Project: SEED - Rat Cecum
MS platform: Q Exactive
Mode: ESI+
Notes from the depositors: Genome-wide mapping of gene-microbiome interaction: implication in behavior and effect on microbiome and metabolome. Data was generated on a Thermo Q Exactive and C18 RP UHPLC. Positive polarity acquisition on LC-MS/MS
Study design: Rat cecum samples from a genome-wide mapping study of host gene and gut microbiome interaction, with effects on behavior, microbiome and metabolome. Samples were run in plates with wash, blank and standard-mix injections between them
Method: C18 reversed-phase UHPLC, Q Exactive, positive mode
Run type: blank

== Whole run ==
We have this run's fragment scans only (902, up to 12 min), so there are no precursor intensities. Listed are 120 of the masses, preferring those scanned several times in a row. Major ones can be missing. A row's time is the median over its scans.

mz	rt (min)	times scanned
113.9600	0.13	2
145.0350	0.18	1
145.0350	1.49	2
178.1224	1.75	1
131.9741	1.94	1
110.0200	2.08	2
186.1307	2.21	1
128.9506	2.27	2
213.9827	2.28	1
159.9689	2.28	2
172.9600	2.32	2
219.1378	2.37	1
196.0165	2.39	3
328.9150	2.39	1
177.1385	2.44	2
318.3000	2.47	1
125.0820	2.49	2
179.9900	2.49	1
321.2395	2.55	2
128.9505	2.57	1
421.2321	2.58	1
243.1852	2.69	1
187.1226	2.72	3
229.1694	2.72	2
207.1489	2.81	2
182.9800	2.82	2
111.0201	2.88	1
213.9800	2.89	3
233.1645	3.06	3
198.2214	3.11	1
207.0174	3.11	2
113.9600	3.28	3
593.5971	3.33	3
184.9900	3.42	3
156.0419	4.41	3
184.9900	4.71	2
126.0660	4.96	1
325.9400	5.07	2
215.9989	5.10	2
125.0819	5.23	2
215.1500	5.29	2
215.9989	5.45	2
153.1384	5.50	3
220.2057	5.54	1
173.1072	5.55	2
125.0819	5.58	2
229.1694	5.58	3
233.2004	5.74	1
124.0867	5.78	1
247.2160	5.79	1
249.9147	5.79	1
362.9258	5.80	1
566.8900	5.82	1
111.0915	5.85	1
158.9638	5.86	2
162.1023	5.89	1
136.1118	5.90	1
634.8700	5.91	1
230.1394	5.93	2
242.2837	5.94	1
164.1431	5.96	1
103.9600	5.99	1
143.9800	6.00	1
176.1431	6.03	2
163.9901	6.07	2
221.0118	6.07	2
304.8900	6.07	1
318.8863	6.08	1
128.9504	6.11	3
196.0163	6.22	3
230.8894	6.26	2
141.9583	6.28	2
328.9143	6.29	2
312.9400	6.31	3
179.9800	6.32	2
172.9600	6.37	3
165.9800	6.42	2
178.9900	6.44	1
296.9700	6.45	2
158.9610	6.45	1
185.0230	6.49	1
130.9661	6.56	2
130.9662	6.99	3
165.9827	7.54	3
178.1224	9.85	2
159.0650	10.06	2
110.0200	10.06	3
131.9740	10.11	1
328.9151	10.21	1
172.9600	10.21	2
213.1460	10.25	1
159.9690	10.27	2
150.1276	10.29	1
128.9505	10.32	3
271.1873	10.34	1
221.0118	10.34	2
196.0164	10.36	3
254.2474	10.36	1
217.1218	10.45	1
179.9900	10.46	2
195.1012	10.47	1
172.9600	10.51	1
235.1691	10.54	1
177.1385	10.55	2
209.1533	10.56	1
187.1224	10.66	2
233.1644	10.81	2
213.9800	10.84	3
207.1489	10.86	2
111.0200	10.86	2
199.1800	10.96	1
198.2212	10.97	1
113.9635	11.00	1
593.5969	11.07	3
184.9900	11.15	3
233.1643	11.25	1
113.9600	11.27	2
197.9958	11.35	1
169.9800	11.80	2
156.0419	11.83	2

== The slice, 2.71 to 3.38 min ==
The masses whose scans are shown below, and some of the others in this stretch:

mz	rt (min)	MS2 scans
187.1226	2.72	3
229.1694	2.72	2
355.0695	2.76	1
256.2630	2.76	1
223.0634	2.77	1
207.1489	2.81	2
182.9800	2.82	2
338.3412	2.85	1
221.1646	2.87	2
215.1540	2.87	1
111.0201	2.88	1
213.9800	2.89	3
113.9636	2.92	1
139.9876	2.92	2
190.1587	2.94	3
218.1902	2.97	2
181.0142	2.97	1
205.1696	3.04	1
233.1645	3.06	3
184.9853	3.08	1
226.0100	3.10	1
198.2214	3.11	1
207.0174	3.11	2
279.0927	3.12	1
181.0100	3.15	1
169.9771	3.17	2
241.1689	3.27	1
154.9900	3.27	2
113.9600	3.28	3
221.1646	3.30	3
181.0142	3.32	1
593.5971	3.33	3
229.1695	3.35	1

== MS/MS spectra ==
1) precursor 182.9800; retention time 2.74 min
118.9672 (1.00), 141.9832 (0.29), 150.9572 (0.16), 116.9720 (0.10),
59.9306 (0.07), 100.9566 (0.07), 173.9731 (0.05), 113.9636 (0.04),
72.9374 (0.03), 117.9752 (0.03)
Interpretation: Reads as inorganic or metal-containing ion. (p = 0.80)

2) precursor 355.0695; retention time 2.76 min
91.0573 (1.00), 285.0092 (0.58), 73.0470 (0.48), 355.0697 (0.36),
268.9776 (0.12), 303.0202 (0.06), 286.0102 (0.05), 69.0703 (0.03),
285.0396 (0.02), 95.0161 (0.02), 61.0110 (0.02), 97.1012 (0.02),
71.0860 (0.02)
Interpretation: Reads as siloxane background ion. (p = 0.95)

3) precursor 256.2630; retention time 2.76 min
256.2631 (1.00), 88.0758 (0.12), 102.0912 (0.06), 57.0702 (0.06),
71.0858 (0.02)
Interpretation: Tentatively 4-Dodecylmorpholine, CCCCCCCCCCCCN1CCOCC1 or a related isomer (C16H33NO, [M+H]+). (p = 0.59).
Annotated peaks:
57.0702: C4H9+
71.0858: C5H11+
88.0758: C4H10NO+
102.0912: C5H12NO+
256.2631: precursor

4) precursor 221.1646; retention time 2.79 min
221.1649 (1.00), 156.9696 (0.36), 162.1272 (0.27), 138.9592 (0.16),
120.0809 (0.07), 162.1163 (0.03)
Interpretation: Reads as inorganic or metal-containing ion. A better scan would help confirm this. (p = 0.78)

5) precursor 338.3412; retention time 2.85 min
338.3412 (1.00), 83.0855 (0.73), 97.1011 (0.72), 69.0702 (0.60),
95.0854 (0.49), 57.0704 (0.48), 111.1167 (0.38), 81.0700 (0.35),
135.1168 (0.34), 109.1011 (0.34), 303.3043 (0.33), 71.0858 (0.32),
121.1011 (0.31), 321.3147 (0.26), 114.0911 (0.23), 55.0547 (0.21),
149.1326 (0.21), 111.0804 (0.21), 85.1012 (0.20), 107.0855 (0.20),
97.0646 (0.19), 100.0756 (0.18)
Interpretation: Ion C22H44NO+, likely [M+H]+ of C22H43NO; structure open. (p = 0.95).
Annotated peaks:
55.0547: C4H7+
57.0704: C4H9+
69.0702: C5H9+
71.0858: C5H11+
81.0700: C6H9+
83.0855: C6H11+
85.1012: C6H13+
95.0854: C7H11+
97.0646: C6H9O+
97.1011: C7H13+
100.0756: C5H10NO+
107.0855: C8H11+
109.1011: C8H13+
111.0804: C7H11O+
111.1167: C8H15+
114.0911: C6H12NO+
121.1011: C9H13+
135.1168: C10H15+
149.1326: C11H17+
303.3043: C22H39+
321.3147: C22H41O+
338.3412: precursor

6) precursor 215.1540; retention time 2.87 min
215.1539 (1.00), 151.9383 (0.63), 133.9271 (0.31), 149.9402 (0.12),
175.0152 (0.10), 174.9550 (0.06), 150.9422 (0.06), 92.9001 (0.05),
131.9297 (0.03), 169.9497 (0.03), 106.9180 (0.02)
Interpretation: Reads as inorganic or metal-containing ion. (p = 0.80)

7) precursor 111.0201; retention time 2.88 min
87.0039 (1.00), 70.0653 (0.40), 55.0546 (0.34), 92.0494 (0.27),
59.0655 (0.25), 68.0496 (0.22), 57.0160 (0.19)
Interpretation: No confident formula. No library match.

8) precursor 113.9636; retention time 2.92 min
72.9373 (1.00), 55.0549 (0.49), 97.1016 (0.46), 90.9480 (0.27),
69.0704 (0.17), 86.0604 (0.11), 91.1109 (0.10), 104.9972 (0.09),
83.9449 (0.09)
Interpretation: Probably not a sample metabolite as such: iron adduct ion, FeC2H4NO+. A better scan would help confirm this. (p = 0.95)

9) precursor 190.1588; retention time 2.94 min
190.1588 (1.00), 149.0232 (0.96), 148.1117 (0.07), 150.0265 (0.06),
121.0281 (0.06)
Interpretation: Composition C13H20N+; not identified further. A better scan would help confirm this.

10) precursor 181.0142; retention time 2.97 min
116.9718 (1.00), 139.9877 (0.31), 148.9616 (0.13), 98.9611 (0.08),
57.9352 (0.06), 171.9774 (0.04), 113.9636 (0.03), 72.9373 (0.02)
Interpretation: Reads as inorganic or metal-containing ion. (p = 0.80)

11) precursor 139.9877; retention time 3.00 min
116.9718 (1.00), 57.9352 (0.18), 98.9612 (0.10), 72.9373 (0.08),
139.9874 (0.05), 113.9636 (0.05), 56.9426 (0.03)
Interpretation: Reads as inorganic or metal-containing ion. (p = 0.80)

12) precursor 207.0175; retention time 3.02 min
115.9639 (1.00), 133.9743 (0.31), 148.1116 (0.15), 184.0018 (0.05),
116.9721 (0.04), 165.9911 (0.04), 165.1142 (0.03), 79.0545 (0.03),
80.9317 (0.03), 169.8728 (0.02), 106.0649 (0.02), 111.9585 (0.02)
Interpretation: Reads as inorganic or metal-containing ion. (p = 0.80)

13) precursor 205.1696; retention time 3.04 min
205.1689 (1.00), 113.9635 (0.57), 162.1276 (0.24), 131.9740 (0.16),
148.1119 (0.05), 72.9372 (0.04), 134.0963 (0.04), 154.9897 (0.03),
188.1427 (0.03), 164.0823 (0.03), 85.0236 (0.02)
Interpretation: Composition C13H21N2+; not identified further. A better scan would help confirm this.

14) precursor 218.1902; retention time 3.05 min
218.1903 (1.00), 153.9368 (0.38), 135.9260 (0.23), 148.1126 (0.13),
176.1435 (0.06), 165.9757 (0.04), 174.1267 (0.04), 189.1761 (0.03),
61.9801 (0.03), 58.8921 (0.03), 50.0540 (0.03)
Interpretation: Tentative composition C15H24N+. A better scan would help confirm this.

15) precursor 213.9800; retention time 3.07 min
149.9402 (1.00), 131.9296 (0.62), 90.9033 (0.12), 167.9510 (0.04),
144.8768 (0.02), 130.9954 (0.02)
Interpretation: Reads as inorganic or metal-containing ion. (p = 0.80)

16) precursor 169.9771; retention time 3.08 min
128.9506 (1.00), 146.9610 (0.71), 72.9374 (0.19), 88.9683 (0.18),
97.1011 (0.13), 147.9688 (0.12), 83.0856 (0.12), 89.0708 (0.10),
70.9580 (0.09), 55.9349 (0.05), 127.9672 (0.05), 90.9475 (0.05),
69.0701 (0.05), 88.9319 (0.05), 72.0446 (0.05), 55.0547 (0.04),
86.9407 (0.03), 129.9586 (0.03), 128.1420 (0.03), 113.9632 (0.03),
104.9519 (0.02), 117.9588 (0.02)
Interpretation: Reads as inorganic or metal-containing ion. (p = 0.80)

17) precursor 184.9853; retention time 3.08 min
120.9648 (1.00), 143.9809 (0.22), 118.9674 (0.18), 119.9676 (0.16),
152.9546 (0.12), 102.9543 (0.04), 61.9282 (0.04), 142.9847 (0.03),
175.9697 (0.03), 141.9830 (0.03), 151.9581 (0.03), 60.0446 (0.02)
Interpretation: Reads as inorganic or metal-containing ion. (p = 0.80)

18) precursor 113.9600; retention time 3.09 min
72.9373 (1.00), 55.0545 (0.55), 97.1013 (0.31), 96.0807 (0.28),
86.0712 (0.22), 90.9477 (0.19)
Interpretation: Reads as inorganic or metal-containing ion. (p = 0.80)

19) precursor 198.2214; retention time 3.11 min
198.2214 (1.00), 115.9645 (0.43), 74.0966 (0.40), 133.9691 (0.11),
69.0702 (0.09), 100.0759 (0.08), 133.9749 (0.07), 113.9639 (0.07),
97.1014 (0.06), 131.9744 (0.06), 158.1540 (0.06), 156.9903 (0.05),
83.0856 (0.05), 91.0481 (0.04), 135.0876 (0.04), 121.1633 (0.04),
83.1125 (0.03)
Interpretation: Ion C13H28N+, likely [M+H]+ of C13H27N; structure open.

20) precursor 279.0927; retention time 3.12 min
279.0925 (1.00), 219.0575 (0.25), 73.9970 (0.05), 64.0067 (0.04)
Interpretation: Composition C18H16OP+; not identified further. A better scan would help confirm this.

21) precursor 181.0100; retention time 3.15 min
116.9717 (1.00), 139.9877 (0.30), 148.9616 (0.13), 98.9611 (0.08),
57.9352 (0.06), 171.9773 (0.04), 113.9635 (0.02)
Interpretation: Reads as inorganic or metal-containing ion. (p = 0.80)

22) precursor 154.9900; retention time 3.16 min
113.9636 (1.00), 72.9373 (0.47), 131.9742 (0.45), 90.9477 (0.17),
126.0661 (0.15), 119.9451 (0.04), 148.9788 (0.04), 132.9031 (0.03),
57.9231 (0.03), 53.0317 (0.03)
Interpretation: Reads as inorganic or metal-containing ion. (p = 0.80)

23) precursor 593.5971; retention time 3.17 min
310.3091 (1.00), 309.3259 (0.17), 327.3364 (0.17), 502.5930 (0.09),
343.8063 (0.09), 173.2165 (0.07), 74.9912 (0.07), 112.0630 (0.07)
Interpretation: Tentatively CCCCCCCCCCCCCCCCCC(=O)NCCNC(=O)CCCCCCCCCCCCCCCCC or a related isomer (C38H76N2O2, [M+H]+). (p = 0.52). Class: Fatty Acyls.
Candidates for C38H76N2O2 [M+H]+, with the chance of each:
47% CCCCCCCCCCCCCCCCCC(=O)NCCNC(=O)CCCCCCCCCCCCCCCCC
53% something else
Annotated peaks:
309.3259: C20H41N2+
310.3091: C20H40NO+
327.3364: C20H43N2O+

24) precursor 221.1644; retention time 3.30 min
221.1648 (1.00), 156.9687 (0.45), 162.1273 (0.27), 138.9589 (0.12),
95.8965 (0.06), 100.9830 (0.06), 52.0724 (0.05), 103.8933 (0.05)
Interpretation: Tentative composition C13H21N2O+. A better scan would help confirm this.

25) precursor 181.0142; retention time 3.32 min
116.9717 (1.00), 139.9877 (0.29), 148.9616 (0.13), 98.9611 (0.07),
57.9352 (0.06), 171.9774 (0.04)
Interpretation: Reads as inorganic or metal-containing ion. (p = 0.80)

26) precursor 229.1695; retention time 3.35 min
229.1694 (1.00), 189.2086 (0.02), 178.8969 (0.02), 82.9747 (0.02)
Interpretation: Tentative composition C15H21N2+. Another ion of the same compound would help confirm this.

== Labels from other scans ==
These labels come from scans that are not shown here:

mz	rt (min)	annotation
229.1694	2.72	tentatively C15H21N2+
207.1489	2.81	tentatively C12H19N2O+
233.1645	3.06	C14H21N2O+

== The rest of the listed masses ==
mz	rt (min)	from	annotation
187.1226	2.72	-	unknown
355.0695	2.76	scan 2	probably a siloxane background ion
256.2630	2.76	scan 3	tentatively 4-Dodecylmorpholine or an isomer, C16H33NO [M+H]+, usually a lab contaminant
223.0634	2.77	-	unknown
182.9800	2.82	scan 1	probably an inorganic or metal-containing ion
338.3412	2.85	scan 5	probably C22H43NO [M+H]+
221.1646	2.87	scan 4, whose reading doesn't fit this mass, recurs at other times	unknown (perhaps background, or a peak's tail)
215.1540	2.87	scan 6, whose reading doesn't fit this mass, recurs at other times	unknown (perhaps background, or a peak's tail)
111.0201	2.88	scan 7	unknown
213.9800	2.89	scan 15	probably an inorganic or metal-containing ion
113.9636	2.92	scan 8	probably an iron adduct ion
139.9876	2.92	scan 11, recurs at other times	probably an inorganic or metal-containing ion (perhaps background, or a peak's tail)
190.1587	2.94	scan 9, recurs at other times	probably C13H20N+ (perhaps background, or a peak's tail)
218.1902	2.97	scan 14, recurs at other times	tentatively C15H24N+ (perhaps background, or a peak's tail)
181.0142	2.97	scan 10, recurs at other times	probably an inorganic or metal-containing ion (perhaps background, or a peak's tail)
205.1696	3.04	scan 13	probably C13H21N2+
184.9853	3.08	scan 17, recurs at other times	probably an inorganic or metal-containing ion (perhaps background, or a peak's tail)
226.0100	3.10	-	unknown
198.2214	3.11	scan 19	probably C13H27N [M+H]+
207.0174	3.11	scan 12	probably an inorganic or metal-containing ion
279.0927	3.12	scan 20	probably C18H16OP+
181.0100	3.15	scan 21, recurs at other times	probably an inorganic or metal-containing ion (perhaps background, or a peak's tail)
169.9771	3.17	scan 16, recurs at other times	probably an inorganic or metal-containing ion (perhaps background, or a peak's tail)
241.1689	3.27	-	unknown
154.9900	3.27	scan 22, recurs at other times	probably an inorganic or metal-containing ion (perhaps background, or a peak's tail)
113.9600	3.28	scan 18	probably an inorganic or metal-containing ion
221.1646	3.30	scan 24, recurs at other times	tentatively C13H21N2O+ (perhaps background, or a peak's tail)
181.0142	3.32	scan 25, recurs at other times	probably an inorganic or metal-containing ion (perhaps background, or a peak's tail)
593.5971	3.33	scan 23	tentatively CCCCCCCCCCCCCCCCCC(=O)NCCNC(=O)CCCCCCCCCCCCCCCCC or an isomer, C38H76N2O2 [M+H]+, usually a lab contaminant
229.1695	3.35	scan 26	tentatively C15H21N2+